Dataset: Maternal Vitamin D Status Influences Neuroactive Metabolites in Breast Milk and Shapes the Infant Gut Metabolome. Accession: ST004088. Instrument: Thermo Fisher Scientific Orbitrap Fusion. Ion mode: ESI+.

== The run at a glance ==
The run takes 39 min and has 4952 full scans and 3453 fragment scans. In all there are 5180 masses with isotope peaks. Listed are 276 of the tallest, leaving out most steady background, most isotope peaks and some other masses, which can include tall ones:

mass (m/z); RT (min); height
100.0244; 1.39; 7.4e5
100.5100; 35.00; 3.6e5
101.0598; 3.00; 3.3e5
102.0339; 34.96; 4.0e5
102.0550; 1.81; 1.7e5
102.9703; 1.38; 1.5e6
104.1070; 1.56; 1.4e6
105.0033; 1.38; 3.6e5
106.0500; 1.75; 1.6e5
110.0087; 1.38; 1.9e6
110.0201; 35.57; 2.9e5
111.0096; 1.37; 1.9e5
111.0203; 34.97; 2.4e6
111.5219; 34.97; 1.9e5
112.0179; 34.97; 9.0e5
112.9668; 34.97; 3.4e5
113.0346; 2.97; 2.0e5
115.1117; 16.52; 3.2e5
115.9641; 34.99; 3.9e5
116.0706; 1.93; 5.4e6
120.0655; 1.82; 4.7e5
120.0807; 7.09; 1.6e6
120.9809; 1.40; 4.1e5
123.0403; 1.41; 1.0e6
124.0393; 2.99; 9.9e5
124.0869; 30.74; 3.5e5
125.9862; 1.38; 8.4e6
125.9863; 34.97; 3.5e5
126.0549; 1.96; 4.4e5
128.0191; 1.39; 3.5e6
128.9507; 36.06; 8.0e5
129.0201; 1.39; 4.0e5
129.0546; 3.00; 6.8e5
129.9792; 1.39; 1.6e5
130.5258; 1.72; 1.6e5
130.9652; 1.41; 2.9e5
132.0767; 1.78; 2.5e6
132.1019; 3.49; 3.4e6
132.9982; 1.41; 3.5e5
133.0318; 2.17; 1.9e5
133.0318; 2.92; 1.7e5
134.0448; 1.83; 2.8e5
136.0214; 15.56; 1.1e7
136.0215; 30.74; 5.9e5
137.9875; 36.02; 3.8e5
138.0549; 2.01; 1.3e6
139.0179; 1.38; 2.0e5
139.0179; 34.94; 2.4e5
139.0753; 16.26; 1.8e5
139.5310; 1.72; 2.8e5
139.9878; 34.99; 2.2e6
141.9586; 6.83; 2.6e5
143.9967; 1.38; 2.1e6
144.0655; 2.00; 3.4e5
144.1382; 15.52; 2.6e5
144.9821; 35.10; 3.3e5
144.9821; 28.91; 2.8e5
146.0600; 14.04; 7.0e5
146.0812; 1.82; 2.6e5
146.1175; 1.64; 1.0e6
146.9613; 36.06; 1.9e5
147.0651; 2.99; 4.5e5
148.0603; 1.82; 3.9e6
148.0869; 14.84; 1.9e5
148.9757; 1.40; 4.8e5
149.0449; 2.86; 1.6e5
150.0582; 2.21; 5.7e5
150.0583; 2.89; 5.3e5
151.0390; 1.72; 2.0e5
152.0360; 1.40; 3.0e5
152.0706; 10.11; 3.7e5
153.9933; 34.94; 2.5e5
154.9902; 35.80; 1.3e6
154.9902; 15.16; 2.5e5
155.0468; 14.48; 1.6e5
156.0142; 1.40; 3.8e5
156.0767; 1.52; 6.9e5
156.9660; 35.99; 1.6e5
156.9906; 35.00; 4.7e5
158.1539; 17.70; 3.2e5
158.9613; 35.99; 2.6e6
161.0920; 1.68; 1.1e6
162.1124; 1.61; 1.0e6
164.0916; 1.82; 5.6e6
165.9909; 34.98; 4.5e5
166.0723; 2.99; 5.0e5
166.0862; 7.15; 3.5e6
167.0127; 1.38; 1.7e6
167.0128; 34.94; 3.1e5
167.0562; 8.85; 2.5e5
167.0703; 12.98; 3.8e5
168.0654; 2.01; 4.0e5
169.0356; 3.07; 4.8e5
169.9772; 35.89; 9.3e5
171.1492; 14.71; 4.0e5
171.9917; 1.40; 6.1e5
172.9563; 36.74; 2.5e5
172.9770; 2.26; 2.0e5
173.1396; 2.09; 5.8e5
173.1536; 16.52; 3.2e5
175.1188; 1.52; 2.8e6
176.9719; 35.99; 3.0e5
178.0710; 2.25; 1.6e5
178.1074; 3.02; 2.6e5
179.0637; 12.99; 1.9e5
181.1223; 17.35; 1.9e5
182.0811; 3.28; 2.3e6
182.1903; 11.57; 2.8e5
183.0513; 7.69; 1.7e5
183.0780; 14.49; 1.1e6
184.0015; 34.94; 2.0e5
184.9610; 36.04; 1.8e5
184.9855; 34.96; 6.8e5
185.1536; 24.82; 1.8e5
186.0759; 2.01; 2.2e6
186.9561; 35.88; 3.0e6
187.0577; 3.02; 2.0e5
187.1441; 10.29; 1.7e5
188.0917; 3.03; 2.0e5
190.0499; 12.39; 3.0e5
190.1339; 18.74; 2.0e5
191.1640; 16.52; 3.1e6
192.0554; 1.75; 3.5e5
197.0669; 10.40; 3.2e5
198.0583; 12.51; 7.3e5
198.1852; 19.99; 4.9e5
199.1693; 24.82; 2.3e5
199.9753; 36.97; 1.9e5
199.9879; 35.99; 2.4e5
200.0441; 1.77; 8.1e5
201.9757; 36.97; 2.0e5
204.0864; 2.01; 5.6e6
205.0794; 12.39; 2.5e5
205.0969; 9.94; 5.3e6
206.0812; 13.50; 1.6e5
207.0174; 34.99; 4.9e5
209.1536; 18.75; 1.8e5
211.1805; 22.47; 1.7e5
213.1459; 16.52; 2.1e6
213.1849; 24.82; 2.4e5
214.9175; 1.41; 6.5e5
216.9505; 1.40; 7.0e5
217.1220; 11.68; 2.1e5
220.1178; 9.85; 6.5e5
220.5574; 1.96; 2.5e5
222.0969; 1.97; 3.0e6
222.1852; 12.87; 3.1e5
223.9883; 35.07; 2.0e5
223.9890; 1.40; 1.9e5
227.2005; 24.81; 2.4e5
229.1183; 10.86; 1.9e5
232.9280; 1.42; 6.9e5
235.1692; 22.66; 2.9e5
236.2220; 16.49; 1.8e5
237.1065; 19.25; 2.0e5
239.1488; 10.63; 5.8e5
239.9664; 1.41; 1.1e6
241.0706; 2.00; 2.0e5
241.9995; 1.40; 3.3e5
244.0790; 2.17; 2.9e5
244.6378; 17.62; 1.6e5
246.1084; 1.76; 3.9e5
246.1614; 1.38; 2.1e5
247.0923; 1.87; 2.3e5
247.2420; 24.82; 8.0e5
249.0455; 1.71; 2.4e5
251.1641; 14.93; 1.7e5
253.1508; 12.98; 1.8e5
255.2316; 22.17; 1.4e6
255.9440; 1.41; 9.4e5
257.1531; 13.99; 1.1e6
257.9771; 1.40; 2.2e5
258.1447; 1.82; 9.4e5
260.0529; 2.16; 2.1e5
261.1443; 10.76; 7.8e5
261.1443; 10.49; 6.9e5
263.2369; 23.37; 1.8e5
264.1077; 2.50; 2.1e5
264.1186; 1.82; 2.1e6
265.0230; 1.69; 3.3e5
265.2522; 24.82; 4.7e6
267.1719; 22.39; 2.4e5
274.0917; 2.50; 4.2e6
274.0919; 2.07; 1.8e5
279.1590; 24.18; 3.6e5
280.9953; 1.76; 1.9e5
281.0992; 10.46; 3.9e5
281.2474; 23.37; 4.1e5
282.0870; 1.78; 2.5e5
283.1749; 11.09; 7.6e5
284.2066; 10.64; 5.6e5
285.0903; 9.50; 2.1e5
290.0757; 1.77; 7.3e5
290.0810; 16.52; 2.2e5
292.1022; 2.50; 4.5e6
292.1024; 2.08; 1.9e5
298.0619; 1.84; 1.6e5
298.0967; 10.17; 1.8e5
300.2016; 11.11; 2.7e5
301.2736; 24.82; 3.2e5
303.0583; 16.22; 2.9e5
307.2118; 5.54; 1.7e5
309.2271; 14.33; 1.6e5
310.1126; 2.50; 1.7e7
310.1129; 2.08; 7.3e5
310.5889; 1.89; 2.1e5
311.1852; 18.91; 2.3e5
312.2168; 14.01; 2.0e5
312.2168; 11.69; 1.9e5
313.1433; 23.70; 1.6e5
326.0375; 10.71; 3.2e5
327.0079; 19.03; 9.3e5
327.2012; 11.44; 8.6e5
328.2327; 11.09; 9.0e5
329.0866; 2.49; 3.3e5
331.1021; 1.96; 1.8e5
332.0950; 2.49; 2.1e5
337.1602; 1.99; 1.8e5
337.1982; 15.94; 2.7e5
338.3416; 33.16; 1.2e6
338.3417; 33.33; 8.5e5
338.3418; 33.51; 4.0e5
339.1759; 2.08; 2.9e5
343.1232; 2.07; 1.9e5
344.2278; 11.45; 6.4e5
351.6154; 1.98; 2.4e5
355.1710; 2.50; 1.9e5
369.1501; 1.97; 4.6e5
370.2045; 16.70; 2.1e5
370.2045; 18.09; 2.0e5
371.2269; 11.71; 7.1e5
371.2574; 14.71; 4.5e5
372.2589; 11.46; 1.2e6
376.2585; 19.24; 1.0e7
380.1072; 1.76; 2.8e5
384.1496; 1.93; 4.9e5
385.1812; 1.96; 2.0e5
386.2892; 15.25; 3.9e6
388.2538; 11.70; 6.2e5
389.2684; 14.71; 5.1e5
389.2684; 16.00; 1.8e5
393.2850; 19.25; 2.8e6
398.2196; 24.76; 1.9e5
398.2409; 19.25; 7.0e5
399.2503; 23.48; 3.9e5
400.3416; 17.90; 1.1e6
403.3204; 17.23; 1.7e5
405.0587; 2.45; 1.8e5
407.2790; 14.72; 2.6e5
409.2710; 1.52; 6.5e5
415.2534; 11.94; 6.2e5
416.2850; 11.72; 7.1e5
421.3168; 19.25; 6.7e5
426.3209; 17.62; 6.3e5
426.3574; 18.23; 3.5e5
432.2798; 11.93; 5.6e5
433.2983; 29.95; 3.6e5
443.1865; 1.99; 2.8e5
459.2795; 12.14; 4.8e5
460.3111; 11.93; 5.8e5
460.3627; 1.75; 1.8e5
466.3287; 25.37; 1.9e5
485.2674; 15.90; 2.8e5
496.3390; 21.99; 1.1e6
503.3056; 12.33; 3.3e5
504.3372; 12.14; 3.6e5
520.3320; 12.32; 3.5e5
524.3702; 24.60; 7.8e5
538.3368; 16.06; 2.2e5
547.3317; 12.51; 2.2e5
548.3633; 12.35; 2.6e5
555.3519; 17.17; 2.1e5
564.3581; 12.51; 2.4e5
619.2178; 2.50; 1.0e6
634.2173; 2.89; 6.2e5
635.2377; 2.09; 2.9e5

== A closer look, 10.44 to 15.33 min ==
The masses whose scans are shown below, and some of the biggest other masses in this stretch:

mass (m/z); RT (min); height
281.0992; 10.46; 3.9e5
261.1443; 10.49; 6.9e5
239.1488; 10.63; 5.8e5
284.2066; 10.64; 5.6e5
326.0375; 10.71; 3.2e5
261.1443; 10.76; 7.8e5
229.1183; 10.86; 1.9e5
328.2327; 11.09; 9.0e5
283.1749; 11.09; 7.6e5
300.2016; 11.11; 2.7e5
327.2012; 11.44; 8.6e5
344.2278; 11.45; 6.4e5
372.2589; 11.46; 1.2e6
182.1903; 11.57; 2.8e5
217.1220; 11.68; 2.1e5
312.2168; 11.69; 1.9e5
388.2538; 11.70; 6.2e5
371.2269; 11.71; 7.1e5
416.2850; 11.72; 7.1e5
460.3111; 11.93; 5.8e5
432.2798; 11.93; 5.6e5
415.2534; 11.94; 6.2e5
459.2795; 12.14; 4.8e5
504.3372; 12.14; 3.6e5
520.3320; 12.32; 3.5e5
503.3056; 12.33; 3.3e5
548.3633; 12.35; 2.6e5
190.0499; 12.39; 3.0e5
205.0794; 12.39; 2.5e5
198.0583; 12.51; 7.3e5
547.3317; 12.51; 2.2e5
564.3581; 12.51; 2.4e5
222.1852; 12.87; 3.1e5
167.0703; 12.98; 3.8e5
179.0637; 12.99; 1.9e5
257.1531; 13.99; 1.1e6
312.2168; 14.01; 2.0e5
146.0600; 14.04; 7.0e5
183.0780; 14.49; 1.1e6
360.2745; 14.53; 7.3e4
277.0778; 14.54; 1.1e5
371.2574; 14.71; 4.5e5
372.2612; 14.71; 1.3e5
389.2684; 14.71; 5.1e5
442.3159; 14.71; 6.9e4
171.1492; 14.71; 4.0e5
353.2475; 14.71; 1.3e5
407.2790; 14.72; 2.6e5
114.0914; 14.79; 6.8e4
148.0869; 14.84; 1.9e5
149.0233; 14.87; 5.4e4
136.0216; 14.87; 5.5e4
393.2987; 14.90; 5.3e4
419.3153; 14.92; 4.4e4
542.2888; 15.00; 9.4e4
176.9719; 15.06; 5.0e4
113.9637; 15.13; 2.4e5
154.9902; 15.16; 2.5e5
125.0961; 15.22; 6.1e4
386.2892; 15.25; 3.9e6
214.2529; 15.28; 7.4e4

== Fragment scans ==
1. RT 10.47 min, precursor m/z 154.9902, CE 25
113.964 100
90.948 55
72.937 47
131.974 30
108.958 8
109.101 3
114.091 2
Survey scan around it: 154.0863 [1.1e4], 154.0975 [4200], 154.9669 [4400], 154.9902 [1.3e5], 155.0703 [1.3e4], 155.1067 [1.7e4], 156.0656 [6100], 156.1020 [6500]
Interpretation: Likely inorganic or metal-containing ion.

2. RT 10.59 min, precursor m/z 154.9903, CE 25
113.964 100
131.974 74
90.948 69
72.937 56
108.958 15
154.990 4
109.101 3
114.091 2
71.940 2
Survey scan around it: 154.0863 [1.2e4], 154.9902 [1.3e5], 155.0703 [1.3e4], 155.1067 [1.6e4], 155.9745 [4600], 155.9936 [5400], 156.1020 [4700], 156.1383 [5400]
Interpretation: Likely inorganic or metal-containing ion.

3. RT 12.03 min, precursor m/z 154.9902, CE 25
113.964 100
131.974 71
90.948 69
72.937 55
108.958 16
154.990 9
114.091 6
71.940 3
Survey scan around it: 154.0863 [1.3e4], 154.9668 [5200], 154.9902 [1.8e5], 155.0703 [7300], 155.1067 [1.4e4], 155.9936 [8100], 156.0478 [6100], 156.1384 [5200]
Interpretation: Likely inorganic or metal-containing ion.

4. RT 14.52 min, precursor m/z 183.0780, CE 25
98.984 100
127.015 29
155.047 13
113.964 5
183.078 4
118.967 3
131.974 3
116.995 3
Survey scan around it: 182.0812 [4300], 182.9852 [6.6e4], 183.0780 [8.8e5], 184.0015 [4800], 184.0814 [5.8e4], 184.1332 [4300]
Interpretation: Triethyl phosphate, CCOP(=O)(OCC)OCC; C6H15O4P, [M+H]+. No standard was run. Class: Organic phosphoric acids and derivatives.
Ranked candidates for C6H15O4P [M+H]+:
- 98% Triethyl phosphate, CCOP(=O)(OCC)OCC
- 2% something else
Fragment ions:
- 98.984 H4O4P+ (C6H12 lost)
- 127.015 C2H8O4P+ (C4H8 lost)
- 155.047 C4H12O4P+ (C2H4 lost)
- 183.078 precursor

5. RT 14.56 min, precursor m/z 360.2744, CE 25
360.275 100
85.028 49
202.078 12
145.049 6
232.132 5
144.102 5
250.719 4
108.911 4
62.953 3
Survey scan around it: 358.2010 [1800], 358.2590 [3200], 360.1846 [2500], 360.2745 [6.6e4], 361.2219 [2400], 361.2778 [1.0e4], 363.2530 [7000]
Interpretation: Level 3: CAR 12:0;O | C19H37NO5 | [M+H]+.
Fragment ions:
- 85.028 C4H5O2+
- 144.102 C7H14NO2+
- 145.049 C6H9O4+
- 360.275 precursor

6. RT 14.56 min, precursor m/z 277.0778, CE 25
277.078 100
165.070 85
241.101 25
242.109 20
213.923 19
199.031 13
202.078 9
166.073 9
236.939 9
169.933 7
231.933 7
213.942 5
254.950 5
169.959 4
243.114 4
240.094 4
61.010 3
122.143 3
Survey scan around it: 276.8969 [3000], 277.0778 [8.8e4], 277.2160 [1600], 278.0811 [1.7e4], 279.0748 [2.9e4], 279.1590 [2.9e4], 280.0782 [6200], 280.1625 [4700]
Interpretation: Mass differences fit HCl to 241.101, C6H6 to 199.031. Formula candidates: C19H14Cl+, score 0.92. Assuming C19H14Cl+: peaks explained: 241.101 C19H13+, 199.031 C13H8Cl+, 165.070 C13H9+.

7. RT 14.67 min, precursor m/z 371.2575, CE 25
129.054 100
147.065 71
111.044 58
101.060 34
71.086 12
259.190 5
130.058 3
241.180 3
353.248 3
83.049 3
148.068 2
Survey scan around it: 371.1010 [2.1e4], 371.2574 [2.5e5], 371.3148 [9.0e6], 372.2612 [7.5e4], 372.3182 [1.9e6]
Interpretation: C24H35O3+; most likely C24H36O4 as [M+H-H2O]+. No structure assigned. Class: Benzene and substituted derivatives. Another ion of the same compound would help confirm this. The spectrum may be mixed.
Fragment ions:
- 71.086 C5H11+
- 101.060 C5H9O2+
- 111.044 C6H7O2+
- 129.054 C6H9O3+

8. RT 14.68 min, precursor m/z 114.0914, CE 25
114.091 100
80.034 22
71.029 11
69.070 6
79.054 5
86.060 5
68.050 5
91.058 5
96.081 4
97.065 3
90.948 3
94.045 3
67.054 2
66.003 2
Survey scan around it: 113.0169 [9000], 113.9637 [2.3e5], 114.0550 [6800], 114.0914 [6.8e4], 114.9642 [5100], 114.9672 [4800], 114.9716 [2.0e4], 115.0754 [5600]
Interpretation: Ion formula C6H12NO+; adduct and structure open. The spectrum may be mixed.

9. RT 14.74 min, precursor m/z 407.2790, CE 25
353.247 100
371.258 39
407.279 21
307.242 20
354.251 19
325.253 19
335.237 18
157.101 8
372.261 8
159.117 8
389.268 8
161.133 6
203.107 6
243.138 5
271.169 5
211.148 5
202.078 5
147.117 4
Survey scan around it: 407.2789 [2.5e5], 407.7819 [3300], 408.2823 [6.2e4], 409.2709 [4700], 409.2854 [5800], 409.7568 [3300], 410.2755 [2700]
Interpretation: Likely 3-alpha-7-beta-12-keto, CC(CCC(=O)O)C1CCC2C3C(O)CC4CC(O)CCC4(C)C3CC(=O)C12C (C24H38O5, [M+H]+). Class: Steroids and steroid derivatives.
Ranked candidates for C24H38O5 [M+H]+:
- 71% 3-alpha-7-beta-12-keto, CC(CCC(=O)O)C1CCC2C3C(O)CC4CC(O)CCC4(C)C3CC(=O)C12C
- 29% something else
Fragment ions:
- 147.117 C11H15+
- 157.101 C12H13+
- 159.117 C12H15+
- 161.133 C12H17+
- 203.107 C13H15O2+
- 211.148 C16H19+
- 307.242 C23H31+
- 325.253 C23H33O+
- 335.237 C24H31O+
- 353.247 C24H33O2+ (3 H2O lost)
- 371.258 C24H35O3+ (2 H2O lost)
- 389.268 C24H37O4+ (H2O lost)
- 407.279 precursor

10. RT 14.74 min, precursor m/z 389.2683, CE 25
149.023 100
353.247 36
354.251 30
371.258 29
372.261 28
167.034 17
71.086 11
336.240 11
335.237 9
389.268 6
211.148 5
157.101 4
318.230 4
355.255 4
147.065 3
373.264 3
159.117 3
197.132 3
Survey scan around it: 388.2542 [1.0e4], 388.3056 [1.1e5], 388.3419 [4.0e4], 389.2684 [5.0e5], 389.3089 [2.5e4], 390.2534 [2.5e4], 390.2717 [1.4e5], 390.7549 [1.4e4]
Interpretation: Elutes with scan 7, and together they fit one molecule, C24H36O4, as [M+H-H2O]+ there and [M+H]+ here. So this ion is probably C24H37O4+.
Fragment ions:
- 71.086 C5H11+
- 149.023 C8H5O3+
- 157.101 C12H13+
- 167.034 C8H7O4+
- 211.148 C16H19+
- 335.237 C24H31O+ (3 H2O lost)
- 353.247 C24H33O2+ (2 H2O lost)
- 371.258 C24H35O3+ (H2O lost)
- 389.268 precursor

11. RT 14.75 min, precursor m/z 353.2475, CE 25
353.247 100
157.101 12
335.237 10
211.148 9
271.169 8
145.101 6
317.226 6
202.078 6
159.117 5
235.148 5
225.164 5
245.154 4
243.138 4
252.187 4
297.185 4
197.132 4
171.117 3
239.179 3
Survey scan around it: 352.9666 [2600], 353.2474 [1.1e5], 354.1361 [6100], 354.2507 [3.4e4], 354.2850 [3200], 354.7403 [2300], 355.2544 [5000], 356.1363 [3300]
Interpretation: Appears at about the same time as scan 9, whose fragments include this mass, so it may be a piece formed before the scan. From this scan alone: Ion formula C24H33O2+; adduct and structure open. Class: Steroids and steroid derivatives. Possibly formed in the source.
Fragment ions:
- 145.101 C11H13+
- 157.101 C12H13+
- 159.117 C12H15+
- 171.117 C13H15+
- 197.132 C15H17+
- 211.148 C16H19+
- 225.164 C17H21+
- 235.148 C18H19+
- 239.179 C18H23+
- 243.138 C16H19O2+
- 245.154 C16H21O2+
- 252.187 C19H24+•
- 271.169 C18H23O2+ (C6H10 lost)
- 297.185 C20H25O2+ (C4H8 lost)
- 317.226 C24H29+ (2 H2O lost)
- 335.237 C24H31O+ (H2O lost)
- 353.247 precursor

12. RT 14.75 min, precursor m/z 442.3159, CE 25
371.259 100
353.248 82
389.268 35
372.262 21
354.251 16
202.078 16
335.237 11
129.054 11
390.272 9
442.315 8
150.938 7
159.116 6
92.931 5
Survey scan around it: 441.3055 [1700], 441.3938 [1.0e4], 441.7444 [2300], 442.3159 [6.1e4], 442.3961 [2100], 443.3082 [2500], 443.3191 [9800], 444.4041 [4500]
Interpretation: Likely CC(CCC(=O)O)C1CCC2C3C(O)C(O)C4CC(O)CCC4(C)C3CC(O)C12C or a close isomer (C24H40O6, [M+NH4]+). Class: Steroids and steroid derivatives.
Ranked candidates for C24H40O6 [M+NH4]+:
- 48% CC(CCC(=O)O)C1CCC2C3C(O)C(O)C4CC(O)CCC4(C)C3CC(O)C12C
- 4% CC(CCC(=O)O)C1CCC2C3C(O)CC4(O)CC(O)CCC4(C)C3CC(O)C12C
- 3% 2b-Hydroxycholate, CC(CCC(=O)O)C1CCC2C3C(O)CC4CC(O)C(O)CC4(C)C3CC(O)C12C
- 45% something else
Fragment ions:
- 129.054 C6H9O3+
- 159.116 C12H15+
- 353.248 C24H33O2+
- 371.259 C24H35O3+
- 389.268 C24H37O4+ (2 H2O + NH3 lost)
- 442.315 precursor

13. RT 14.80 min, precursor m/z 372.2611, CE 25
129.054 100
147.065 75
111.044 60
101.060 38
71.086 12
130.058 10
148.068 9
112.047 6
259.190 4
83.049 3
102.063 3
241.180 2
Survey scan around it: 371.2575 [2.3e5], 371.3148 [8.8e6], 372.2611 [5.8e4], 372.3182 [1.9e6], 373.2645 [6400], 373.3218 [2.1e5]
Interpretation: Ion formula C24H35O3+; adduct and structure open. Class: Steroids and steroid derivatives. What was isolated is the M+1 isotope of that ion. The spectrum may be mixed.

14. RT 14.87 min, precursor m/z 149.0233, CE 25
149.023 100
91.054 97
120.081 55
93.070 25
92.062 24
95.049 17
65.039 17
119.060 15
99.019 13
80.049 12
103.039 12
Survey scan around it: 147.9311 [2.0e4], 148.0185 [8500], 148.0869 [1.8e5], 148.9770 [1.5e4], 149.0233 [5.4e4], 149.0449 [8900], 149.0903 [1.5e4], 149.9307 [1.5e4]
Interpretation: Not annotated.

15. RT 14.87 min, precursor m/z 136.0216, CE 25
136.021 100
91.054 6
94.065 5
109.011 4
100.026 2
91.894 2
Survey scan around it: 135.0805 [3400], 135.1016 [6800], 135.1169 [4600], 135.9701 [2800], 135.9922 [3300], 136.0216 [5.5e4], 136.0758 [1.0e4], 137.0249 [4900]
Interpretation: Ion formula probably C7H6NS+.

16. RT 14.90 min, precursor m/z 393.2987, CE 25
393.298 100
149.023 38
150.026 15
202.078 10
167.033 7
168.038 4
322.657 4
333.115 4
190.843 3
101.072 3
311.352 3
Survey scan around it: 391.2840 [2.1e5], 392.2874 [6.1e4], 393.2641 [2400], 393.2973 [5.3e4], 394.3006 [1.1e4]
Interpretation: Ion formula probably C22H42NaO4+. Another ion of the same compound would help confirm this.

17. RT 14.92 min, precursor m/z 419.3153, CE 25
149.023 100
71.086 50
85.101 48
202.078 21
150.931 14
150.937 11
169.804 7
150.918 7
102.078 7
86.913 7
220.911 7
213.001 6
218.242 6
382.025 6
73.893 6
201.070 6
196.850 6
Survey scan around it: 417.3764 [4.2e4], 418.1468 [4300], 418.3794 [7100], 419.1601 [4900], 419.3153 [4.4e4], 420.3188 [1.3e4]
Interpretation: Ion formula C26H43O4+; adduct and structure open. Class: Benzene and substituted derivatives. A better scan would help confirm this.
Fragment ions:
- 71.086 C5H11+
- 85.101 C6H13+
- 149.023 C8H5O3+

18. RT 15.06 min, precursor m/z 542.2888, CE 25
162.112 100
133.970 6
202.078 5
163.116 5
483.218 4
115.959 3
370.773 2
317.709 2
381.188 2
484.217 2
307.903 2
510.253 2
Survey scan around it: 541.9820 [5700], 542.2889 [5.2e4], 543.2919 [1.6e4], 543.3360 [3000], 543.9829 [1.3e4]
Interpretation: By mass alone: 162.112 C7H16NO3+. Formula candidates: C26H44N3O7S+, score 0.16.

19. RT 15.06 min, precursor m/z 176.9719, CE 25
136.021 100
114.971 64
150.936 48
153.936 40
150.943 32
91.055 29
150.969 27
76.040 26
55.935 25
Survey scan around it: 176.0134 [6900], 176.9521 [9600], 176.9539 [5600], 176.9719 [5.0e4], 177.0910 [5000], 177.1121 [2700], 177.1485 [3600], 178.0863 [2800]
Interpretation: Likely inorganic or metal-containing ion.

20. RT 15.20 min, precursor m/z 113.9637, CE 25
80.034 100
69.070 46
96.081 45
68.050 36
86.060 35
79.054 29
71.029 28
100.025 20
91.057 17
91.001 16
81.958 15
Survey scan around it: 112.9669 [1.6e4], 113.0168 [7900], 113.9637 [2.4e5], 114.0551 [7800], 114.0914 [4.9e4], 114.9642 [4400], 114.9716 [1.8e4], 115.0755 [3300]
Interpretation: No annotation.

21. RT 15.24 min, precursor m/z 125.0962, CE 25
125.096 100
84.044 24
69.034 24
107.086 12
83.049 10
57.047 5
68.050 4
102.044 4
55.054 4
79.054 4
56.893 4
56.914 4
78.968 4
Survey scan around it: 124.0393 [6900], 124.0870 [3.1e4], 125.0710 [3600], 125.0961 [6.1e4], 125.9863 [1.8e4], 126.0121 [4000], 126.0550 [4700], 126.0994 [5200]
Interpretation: Ion formula probably C8H13O+. This spectrum alone may not be enough to confirm it.
Ranked candidates for C8H12O [M+H]+:
- 18% 3,5-Dimethyl-2-cyclohexen-1-one, CC1=CC(=O)CC(C)C1
- 5% 3,4,4-Trimethyl-2-cyclopenten-1-one, CC1=CC(=O)CC1(C)C
- 4% 3,5,5-trimethyl-2-cyclopenten-1-one, CC1=CC(=O)C(C)(C)C1
- 4% 2-methylhepta-2,5-dien-4-one, CC=CC(=O)C=C(C)C
- 3% 3,6-dimethylcyclohex-2-en-1-one, CC1=CC(=O)C(C)CC1
- 66% something else
Fragment ions:
- 55.054 C4H7+ (C4H6O lost)
- 69.034 C4H5O+ (C4H8 lost)
- 79.054 C6H7+ (C2H6O lost)
- 83.049 C5H7O+ (C3H6 lost)
- 107.086 C8H11+ (H2O lost)
- 125.096 precursor

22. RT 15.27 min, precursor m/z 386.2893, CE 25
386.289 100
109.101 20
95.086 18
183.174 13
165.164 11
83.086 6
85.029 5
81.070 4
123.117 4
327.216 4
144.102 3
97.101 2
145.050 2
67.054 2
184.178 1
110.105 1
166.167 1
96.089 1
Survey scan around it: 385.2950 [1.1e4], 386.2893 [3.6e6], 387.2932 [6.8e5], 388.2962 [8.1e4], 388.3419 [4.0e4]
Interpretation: C21H40NO5+; most likely C21H39NO5 as [M+H]+. No structure assigned.
Fragment ions:
- 67.054 C5H7+
- 81.070 C6H9+
- 83.086 C6H11+
- 85.029 C4H5O2+
- 95.086 C7H11+
- 97.101 C7H13+
- 109.101 C8H13+
- 123.117 C9H15+
- 144.102 C7H14NO2+
- 145.050 C6H9O4+
- 165.164 C12H21+
- 183.174 C12H23O+
- 327.216 C18H31O5+ (C3H9N lost)
- 386.289 precursor

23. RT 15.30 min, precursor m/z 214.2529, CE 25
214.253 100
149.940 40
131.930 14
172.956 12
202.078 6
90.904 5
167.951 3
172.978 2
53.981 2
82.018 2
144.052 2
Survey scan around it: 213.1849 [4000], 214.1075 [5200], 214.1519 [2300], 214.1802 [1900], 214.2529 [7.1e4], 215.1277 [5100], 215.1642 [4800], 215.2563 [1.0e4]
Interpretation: Ion formula probably C14H32N+.

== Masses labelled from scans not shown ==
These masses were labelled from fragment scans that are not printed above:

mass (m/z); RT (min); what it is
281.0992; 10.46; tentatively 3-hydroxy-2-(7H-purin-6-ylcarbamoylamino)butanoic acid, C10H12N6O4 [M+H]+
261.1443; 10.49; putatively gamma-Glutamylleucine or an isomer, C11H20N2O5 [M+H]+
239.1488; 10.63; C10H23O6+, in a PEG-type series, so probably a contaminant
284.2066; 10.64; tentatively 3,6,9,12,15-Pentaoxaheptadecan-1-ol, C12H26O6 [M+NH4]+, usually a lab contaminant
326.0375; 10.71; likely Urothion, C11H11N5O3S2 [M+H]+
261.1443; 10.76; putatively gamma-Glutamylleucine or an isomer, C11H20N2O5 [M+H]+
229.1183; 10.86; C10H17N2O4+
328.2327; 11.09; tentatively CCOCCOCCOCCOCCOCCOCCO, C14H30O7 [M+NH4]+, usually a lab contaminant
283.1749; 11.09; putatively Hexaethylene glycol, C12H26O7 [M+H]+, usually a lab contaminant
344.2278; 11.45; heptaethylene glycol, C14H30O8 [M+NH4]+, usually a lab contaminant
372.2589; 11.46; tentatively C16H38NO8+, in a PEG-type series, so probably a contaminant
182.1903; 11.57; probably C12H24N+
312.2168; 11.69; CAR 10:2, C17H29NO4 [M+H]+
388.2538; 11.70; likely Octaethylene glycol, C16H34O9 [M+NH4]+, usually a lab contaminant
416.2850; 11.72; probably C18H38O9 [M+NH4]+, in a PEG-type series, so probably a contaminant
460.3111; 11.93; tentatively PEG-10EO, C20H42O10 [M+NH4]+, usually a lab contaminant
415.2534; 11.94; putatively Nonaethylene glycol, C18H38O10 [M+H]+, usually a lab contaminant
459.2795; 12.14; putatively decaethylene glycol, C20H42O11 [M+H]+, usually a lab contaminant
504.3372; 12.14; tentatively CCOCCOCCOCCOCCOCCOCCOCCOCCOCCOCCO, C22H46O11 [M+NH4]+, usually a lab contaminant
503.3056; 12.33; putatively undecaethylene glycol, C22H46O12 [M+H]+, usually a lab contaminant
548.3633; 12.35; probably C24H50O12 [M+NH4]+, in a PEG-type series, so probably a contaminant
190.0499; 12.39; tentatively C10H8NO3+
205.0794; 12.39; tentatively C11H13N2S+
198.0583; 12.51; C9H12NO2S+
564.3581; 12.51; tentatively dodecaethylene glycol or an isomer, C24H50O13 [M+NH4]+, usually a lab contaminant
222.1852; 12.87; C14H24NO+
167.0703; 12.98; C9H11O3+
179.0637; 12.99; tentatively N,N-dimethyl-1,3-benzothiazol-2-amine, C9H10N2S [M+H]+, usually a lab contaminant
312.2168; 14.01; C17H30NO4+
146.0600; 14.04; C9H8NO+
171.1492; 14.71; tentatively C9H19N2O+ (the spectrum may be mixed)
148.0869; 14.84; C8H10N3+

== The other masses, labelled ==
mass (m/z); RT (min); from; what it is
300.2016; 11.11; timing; probably [M+NH4]+ of the molecule that gives 283.1749 (putatively Hexaethylene glycol), usually a lab contaminant
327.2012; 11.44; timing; probably [M+H]+ of the molecule that gives 344.2278 (heptaethylene glycol), usually a lab contaminant
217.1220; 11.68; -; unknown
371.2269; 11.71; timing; probably [M+H]+ of the molecule that gives 388.2538 (likely Octaethylene glycol), usually a lab contaminant
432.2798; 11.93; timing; probably [M+NH4]+ of the molecule that gives 415.2534 (putatively Nonaethylene glycol), usually a lab contaminant
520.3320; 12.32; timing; probably [M+NH4]+ of the molecule that gives 503.3056 (putatively undecaethylene glycol), usually a lab contaminant
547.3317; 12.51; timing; probably [M+H]+ of the molecule that gives 564.3581 (tentatively dodecaethylene glycol or an isomer), usually a lab contaminant
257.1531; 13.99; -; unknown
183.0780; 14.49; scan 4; Triethyl phosphate, C6H15O4P [M+H]+, usually a lab contaminant
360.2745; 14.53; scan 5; CAR 12:0;O, C19H37NO5 [M+H]+
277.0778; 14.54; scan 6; unknown
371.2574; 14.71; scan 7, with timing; C24H35O3+, probably an in-source fragment of the molecule that gives 407.2790 (likely 3-alpha-7-beta-12-keto)
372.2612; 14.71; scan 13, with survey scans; probably an isotope peak of 371.2574
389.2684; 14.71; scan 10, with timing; probably [M+H-2H2O]+ of the molecule that gives 442.3159 (C24H40O6)
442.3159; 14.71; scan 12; likely CC(CCC(=O)O)C1CCC2C3C(O)C(O)C4CC(O)CCC4(C)C3CC(O)C12C or an isomer, C24H40O6 [M+NH4]+
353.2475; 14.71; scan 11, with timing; C24H33O2+, probably an in-source fragment of the molecule that gives 407.2790 (likely 3-alpha-7-beta-12-keto)
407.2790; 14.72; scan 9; likely 3-alpha-7-beta-12-keto, C24H38O5 [M+H]+
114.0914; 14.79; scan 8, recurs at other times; probably C6H12NO+ (the spectrum may be mixed) (perhaps background, or a peak's tail)
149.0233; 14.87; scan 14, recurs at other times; unknown (perhaps background, or a peak's tail)
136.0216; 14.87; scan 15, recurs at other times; tentatively C7H6NS+ (perhaps background, or a peak's tail)
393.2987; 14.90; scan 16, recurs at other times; tentatively C22H42NaO4+ (perhaps background, or a peak's tail)
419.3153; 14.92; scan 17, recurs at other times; probably C26H43O4+ (perhaps background, or a peak's tail)
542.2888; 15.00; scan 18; unknown
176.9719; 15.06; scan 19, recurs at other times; probably an inorganic or metal-containing ion (perhaps background, or a peak's tail)
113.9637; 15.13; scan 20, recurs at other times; unknown (perhaps background, or a peak's tail)
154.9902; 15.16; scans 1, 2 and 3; probably an inorganic or metal-containing ion
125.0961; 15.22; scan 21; tentatively C8H13O+
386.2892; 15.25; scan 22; probably C21H39NO5 [M+H]+
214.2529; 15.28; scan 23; tentatively C14H32N+

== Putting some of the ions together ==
- At 11.09 min, 2 masses probably come from one molecule, putatively Hexaethylene glycol (C12H26O7), usually a lab contaminant: 283.1749 [M+H]+ and 300.2016 [M+NH4]+.
- At 11.45 min, 2 masses probably come from one molecule, heptaethylene glycol (C14H30O8), usually a lab contaminant: 344.2278 [M+NH4]+ and 327.2012 [M+H]+.
- At 11.70 min, 2 masses probably come from one molecule, likely Octaethylene glycol (C16H34O9), usually a lab contaminant: 388.2538 [M+NH4]+ and 371.2269 [M+H]+.
- At 11.94 min, 2 masses probably come from one molecule, putatively Nonaethylene glycol (C18H38O10), usually a lab contaminant: 415.2534 [M+H]+ and 432.2798 [M+NH4]+.
- At 12.33 min, 2 masses probably come from one molecule, putatively undecaethylene glycol (C22H46O12), usually a lab contaminant: 503.3056 [M+H]+ and 520.3320 [M+NH4]+.
- At 12.51 min, 2 masses probably come from one molecule, tentatively dodecaethylene glycol or an isomer (C24H50O13), usually a lab contaminant: 564.3581 [M+NH4]+ and 547.3317 [M+H]+.
- At 14.71 min, 2 masses probably come from one molecule, likely CC(CCC(=O)O)C1CCC2C3C(O)C(O)C4CC(O)CCC4(C)C3CC(O)C12C or an isomer (C24H40O6): 442.3159 [M+NH4]+ and 389.2684 [M+H-2H2O]+.
- At 14.72 min, 3 masses probably come from one molecule, likely 3-alpha-7-beta-12-keto (C24H38O5): 407.2790 [M+H]+, 353.2475 fragment and 371.2574 fragment.